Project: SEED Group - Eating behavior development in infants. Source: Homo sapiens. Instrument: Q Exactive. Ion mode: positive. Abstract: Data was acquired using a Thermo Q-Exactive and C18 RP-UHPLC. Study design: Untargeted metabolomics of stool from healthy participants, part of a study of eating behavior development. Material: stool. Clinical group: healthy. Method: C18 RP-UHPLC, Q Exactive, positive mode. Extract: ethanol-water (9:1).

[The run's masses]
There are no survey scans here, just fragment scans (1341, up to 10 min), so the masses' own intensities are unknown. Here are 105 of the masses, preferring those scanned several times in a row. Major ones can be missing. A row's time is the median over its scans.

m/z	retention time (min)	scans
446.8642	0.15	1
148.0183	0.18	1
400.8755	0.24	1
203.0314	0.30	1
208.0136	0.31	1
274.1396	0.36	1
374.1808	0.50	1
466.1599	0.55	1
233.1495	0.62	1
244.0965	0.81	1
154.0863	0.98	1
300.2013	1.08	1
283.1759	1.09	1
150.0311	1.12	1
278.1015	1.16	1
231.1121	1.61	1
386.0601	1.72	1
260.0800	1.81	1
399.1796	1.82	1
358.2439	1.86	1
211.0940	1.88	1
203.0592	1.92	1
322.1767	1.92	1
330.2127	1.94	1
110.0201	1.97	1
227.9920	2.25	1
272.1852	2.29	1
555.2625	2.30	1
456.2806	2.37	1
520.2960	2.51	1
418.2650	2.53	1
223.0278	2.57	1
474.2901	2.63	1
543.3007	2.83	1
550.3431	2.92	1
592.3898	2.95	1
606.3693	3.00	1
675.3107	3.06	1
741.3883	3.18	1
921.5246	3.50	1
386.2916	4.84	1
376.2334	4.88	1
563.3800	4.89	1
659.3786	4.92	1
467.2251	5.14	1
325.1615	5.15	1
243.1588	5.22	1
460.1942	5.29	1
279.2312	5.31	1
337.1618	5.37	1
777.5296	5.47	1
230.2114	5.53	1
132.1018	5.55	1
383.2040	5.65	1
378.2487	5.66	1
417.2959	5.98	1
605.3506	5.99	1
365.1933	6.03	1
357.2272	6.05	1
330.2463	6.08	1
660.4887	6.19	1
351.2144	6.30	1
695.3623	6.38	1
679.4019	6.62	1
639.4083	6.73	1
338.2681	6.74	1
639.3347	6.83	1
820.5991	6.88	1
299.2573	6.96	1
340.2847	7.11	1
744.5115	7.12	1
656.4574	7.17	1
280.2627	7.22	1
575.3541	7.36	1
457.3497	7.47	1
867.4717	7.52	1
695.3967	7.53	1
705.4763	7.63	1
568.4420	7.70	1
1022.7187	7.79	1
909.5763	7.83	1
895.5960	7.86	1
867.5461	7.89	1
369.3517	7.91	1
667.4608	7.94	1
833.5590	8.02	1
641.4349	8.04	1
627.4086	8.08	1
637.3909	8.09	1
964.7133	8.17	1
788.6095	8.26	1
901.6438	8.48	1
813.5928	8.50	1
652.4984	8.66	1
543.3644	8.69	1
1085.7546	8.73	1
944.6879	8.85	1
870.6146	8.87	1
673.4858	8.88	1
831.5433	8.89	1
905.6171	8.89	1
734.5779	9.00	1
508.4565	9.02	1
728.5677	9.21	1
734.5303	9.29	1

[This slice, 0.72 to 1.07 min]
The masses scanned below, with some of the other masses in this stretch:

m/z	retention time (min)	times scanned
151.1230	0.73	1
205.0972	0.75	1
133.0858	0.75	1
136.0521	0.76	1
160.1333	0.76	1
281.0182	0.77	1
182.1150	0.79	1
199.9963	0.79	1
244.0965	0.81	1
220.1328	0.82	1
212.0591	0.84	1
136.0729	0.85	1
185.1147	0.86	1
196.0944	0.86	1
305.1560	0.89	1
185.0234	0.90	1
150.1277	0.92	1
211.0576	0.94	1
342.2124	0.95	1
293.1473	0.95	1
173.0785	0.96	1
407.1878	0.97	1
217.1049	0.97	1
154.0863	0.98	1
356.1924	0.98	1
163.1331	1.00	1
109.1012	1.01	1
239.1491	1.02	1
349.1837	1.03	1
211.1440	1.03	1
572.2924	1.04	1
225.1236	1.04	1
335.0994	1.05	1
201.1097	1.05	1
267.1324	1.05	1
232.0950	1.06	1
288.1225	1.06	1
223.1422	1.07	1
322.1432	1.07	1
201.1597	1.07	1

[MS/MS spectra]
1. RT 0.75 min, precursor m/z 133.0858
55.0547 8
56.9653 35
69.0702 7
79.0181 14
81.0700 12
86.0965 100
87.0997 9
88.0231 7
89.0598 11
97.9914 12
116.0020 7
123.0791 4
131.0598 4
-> Fragments with one fitting formula: 89.0598 C4H9O2+, 81.0700 C6H9+, 69.0702 C5H9+, 55.0547 C4H7+.

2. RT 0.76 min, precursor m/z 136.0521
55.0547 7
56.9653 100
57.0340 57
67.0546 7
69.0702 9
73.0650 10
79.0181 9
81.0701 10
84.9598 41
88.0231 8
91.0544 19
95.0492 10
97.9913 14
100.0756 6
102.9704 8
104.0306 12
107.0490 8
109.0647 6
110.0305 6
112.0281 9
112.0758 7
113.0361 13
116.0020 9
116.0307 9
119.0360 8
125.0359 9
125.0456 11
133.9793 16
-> Fragments with one fitting formula: 95.0492 C6H7O+, 91.0544 C7H7+, 79.0181 C5H3O+, 73.0650 C4H9O+, 69.0702 C5H9+, 67.0546 C5H7+, 57.0340 C3H5O+, 55.0547 C4H7+. Commonly read as 91.0544 (benzyl or tropylium), though other structures fit.

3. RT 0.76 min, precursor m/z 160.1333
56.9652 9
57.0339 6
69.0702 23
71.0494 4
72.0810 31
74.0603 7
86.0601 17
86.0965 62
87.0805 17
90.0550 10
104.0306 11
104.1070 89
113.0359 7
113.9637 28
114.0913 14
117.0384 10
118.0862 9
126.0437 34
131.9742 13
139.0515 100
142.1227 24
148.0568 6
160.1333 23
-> Ion formula C8H18NO2+; adduct and structure open.
Peak assignments: 57.0339: C3H5O+ (loss of C5H13NO) | 69.0702: C5H9+ (loss of C3H9NO2) | 71.0494: C4H7O+ (loss of C4H11NO) | 72.0810: C4H10N+ (loss of C4H8O2) | 74.0603: C3H8NO+ (loss of C5H10O) | 86.0601: C4H8NO+ (loss of C4H10O) | 86.0965: C5H12N+ (loss of C3H6O2) | 87.0805: C5H11O+ (loss of C3H7NO) | 90.0550: C3H8NO2+ (loss of C5H10) | 104.1070: C5H14NO+ (loss of C3H4O) | 114.0913: C6H12NO+ (loss of C2H6O) | 118.0862: C5H12NO2+ (loss of C3H6) | 142.1227: C8H16NO+ (loss of H2O) | 160.1333: C8H18NO2+ precursor

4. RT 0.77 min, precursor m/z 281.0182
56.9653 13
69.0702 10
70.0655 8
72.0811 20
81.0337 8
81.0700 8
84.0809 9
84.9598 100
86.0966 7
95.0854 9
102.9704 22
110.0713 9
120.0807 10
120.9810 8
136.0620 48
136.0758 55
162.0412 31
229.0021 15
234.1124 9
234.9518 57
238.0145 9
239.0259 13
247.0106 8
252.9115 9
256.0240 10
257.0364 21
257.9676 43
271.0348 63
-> Fragments with one fitting formula: 72.0811 C4H10N+, 70.0655 C4H8N+, 69.0702 C5H9+.

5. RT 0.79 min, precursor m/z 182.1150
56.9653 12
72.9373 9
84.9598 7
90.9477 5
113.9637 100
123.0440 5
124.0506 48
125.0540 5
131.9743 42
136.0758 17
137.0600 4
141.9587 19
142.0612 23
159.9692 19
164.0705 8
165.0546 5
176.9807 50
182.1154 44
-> Ion formula C8H17NNaO2+; adduct and structure open. This ion alone may not settle the call.

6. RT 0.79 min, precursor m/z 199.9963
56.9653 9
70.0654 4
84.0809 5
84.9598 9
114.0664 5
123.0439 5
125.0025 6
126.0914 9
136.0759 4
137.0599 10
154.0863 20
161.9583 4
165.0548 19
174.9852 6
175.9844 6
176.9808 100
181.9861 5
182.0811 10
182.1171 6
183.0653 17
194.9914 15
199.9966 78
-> Reads as inorganic or metal-containing ion.

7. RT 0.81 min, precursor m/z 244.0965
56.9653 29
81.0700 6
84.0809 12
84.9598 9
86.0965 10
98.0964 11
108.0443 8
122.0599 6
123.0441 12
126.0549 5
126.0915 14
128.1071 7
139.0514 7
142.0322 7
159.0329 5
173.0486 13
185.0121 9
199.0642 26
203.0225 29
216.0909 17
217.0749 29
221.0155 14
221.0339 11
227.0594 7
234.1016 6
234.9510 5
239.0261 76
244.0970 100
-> Best ion formula, uncertain: C14H14NO3+. This spectrum alone may not be enough to confirm it.

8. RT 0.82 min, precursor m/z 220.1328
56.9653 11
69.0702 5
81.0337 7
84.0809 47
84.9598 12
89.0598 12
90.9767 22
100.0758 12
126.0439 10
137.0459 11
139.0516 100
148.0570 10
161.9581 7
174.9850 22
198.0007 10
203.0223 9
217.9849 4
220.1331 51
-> Ion formula C13H18NO2+; adduct and structure open. This scan alone may not settle the call. Much of the strong signal is not assigned to this ion.

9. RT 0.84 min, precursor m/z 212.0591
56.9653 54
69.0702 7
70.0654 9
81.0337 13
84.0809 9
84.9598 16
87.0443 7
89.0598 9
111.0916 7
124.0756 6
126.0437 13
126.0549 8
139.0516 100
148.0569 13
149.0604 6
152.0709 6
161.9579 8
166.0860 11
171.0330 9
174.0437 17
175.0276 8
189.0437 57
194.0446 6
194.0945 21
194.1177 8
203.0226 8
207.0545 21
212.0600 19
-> Fragments with one fitting formula: 111.0916 C6H11N2+, 89.0598 C4H9O2+, 87.0443 C4H7O2+, 84.0809 C5H10N+, 81.0337 C5H5O+, 70.0654 C4H8N+, 69.0702 C5H9+.

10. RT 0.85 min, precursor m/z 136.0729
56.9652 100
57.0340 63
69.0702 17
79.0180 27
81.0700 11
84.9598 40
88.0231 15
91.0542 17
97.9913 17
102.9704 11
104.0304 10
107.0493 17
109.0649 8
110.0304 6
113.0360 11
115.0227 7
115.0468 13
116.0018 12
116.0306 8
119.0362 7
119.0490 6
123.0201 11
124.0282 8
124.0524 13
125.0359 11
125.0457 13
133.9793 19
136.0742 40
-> Best ion formula, uncertain: C6H11NNaO+. This ion alone may not settle the call. Much of the strong signal is not assigned to this ion.

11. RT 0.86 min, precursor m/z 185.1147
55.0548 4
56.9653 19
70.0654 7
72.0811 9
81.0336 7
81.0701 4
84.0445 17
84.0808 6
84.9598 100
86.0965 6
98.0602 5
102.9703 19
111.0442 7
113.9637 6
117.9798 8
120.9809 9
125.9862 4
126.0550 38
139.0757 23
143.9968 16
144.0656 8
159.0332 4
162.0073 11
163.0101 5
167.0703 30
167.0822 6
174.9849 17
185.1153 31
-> Ion formula C8H18NaO3+; adduct and structure open. This ion alone may not settle the call. Much of the strong signal is not assigned to this ion.

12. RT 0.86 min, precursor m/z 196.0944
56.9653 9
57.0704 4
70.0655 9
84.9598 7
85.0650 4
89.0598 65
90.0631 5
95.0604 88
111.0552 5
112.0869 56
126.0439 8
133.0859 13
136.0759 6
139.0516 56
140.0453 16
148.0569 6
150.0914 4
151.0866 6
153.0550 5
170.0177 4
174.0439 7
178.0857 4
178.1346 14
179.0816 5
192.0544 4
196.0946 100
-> Ion formula C8H15NNaO3+; adduct and structure open. This ion alone may not settle the call.

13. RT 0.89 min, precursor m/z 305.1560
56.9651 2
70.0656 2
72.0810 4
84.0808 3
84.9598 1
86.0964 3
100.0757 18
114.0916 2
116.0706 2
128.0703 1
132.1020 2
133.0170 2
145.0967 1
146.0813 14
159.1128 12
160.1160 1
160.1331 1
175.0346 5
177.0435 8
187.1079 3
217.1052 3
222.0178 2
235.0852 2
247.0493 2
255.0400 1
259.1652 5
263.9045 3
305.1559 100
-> Fragments with one fitting formula: 145.0967 C6H13N2O2+, 86.0964 C5H12N+, 84.0808 C5H10N+, 72.0810 C4H10N+, 70.0656 C4H8N+. Commonly read as 86.0964 (leucine or isoleucine immonium), 84.0808 (lysine or pipecolate immonium), though other structures fit.

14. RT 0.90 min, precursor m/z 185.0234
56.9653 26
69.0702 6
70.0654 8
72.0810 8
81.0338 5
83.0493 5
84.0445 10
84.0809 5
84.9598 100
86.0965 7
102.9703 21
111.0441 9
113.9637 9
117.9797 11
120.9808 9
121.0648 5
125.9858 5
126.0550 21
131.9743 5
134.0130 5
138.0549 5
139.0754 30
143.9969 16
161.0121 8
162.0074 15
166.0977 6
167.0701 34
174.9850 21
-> Likely calcium adduct ion: CaC5H9N2O3+. This scan alone may not settle the call.

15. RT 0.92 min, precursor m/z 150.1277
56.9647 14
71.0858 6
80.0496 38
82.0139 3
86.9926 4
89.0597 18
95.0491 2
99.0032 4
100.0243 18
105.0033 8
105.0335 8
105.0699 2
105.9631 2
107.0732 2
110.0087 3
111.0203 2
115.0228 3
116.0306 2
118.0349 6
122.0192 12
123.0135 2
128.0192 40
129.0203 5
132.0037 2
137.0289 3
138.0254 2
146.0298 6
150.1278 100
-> Best ion formula, uncertain: C10H16N+.

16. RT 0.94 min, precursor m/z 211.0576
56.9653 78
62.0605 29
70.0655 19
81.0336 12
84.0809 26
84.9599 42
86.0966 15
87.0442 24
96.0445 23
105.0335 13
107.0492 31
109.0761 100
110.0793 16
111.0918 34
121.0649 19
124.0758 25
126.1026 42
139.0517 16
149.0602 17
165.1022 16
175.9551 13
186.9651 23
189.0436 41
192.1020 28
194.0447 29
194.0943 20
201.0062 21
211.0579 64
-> Fragments with one fitting formula: 87.0442 C4H7O2+, 81.0336 C5H5O+, 62.0605 C2H8NO+.

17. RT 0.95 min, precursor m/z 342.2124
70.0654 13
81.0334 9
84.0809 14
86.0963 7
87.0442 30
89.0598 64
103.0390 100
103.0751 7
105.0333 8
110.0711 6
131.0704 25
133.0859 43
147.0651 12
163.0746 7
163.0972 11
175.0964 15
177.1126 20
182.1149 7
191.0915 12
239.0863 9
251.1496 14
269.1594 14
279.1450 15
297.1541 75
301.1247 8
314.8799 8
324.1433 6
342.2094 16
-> Tentatively CCOC(=O)COCCOCCOCCOCCOCCO or a related isomer (C14H28O8, [M+NH4]+).
Peak assignments: 81.0334: C5H5O+ | 87.0442: C4H7O2+ | 89.0598: C4H9O2+ | 103.0390: C4H7O3+ | 103.0751: C5H11O2+ | 105.0333: C7H5O+ | 131.0704: C6H11O3+ | 147.0651: C6H11O4+ | 163.0746: C10H11O2+ | 163.0972: C7H15O4+ (loss of C7H17NO4) | 175.0964: C8H15O4+ | 177.1126: C8H17O4+ (loss of C6H15NO4) | 251.1496: C11H23O6+ (loss of C3H9NO2) | 269.1594: C11H25O7+ (loss of C3H7NO) | 279.1450: C12H23O7+ | 297.1541: C12H25O8+ (loss of C2H7N) | 342.2094: C14H32NO8+ precursor
Structure candidates for C14H28O8 [M+NH4]+, most likely first: 42% CCOC(=O)COCCOCCOCCOCCOCCO | 58% none of these

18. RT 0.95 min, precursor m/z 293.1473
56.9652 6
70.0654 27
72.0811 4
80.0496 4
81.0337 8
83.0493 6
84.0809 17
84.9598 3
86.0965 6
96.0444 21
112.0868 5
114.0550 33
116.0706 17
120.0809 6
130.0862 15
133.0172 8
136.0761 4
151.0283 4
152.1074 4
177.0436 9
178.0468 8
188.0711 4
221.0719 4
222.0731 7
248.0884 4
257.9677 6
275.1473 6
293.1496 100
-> Fragments with one fitting formula: 152.1074 C9H14NO+, 136.0761 C8H10NO+, 120.0809 C8H10N+, 116.0706 C5H10NO2+, 114.0550 C5H8NO2+, 112.0868 C5H10N3+, 96.0444 C5H6NO+, 86.0965 C5H12N+, 84.0809 C5H10N+, 83.0493 C5H7O+, 81.0337 C5H5O+, 80.0496 C5H6N+, 72.0811 C4H10N+, 70.0654 C4H8N+. Commonly read as 120.0809 (phenylalanine immonium), 86.0965 (leucine or isoleucine immonium), 84.0809 (lysine or pipecolate immonium), though other structures fit.

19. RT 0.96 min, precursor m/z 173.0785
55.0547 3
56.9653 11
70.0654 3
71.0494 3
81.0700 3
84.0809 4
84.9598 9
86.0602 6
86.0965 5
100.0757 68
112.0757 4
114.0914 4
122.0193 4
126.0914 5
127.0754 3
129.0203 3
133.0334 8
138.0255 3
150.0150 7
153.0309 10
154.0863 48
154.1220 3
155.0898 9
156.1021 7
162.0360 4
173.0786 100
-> Best ion formula, uncertain: C6H14NaO4+. This ion alone may not settle the call. Much of the strong signal is not assigned to this ion.

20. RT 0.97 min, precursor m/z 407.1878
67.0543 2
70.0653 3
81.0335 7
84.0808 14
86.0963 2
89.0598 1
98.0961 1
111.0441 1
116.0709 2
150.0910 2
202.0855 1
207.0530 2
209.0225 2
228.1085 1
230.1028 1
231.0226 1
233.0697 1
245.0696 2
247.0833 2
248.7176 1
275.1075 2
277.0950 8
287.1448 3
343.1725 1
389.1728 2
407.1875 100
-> Fragments with one fitting formula: 116.0709 C5H10NO2+, 98.0961 C6H12N+, 89.0598 C4H9O2+, 86.0963 C5H12N+, 84.0808 C5H10N+, 81.0335 C5H5O+, 70.0653 C4H8N+, 67.0543 C5H7+. Commonly read as 84.0808 (lysine or pipecolate immonium), 70.0653 (proline immonium), though other structures fit.

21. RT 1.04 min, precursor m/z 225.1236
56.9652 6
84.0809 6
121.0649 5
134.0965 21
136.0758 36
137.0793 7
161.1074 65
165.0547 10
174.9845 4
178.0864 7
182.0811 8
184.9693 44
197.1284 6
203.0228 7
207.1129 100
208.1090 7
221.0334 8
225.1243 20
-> Ion C11H17N2O3+, likely [M+H]+ of C11H16N2O3; structure open.
Peak assignments: 84.0809: C5H10N+ (loss of C6H7NO3) | 121.0649: C8H9O+ (loss of C3H8N2O2) | 134.0965: C9H12N+ (loss of C2H5NO3) | 136.0758: C8H10NO+ (loss of C3H7NO2) | 161.1074: C10H13N2+ (loss of CH2O2 + H2O) | 165.0547: C9H9O3+ (loss of C2H8N2) | 178.0864: C10H12NO2+ (loss of CH5NO) | 182.0811: C9H12NO3+ (loss of C2H5N) | 197.1284: C10H17N2O2+ (loss of CO) | 207.1129: C11H15N2O2+ (loss of H2O) | 225.1243: C11H17N2O3+ precursor
Structure candidates for C11H16N2O3 [M+H]+, most likely first: 11% Nifenalol, CC(C)NCC(O)c1ccc([N+](=O)[O-])cc1 | 89% none of these

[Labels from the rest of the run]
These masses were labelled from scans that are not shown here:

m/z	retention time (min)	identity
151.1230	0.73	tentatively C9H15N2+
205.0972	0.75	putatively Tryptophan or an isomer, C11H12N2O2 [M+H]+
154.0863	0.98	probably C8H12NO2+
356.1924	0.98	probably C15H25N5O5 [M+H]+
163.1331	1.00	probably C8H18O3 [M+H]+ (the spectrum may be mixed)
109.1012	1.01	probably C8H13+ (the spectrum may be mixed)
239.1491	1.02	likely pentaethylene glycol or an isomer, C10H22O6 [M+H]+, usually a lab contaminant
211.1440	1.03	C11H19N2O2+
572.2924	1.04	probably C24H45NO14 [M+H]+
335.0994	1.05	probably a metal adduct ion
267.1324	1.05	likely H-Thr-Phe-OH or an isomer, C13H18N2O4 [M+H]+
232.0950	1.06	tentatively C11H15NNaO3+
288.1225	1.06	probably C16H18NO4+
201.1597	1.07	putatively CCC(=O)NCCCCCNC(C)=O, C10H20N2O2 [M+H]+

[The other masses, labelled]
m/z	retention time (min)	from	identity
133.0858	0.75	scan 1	unlabelled
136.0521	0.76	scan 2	unlabelled
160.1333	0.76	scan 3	C8H18NO2+
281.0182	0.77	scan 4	unlabelled
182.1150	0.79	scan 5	probably C8H17NNaO2+
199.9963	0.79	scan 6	probably an inorganic or metal-containing ion
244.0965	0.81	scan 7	tentatively C14H14NO3+
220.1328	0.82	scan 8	probably C13H18NO2+ (the spectrum may be mixed)
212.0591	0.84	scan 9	unlabelled
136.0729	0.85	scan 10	tentatively C6H11NNaO+ (the spectrum may be mixed)
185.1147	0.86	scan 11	probably C8H18NaO3+ (the spectrum may be mixed)
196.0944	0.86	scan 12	probably C8H15NNaO3+
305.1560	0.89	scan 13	unlabelled
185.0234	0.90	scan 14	probably a calcium adduct ion
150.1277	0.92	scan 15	tentatively C10H16N+
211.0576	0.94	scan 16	unlabelled
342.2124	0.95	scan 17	tentatively CCOC(=O)COCCOCCOCCOCCOCCO or an isomer, C14H28O8 [M+NH4]+, usually a lab contaminant
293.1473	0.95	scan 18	unlabelled
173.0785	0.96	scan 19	tentatively C6H14NaO4+ (the spectrum may be mixed)
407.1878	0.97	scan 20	unlabelled
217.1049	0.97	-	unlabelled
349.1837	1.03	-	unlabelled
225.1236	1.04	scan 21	probably C11H16N2O3 [M+H]+
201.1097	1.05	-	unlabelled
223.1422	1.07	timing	probably [M+Na]+ of the molecule that gives 201.1597 (putatively CCC(=O)NCCCCCNC(C)=O)
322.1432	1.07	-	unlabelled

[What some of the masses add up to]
- At 1.07 min, 2 masses probably come from one molecule, putatively CCC(=O)NCCCCCNC(C)=O (C10H20N2O2): 201.1597 [M+H]+ and 223.1422 [M+Na]+.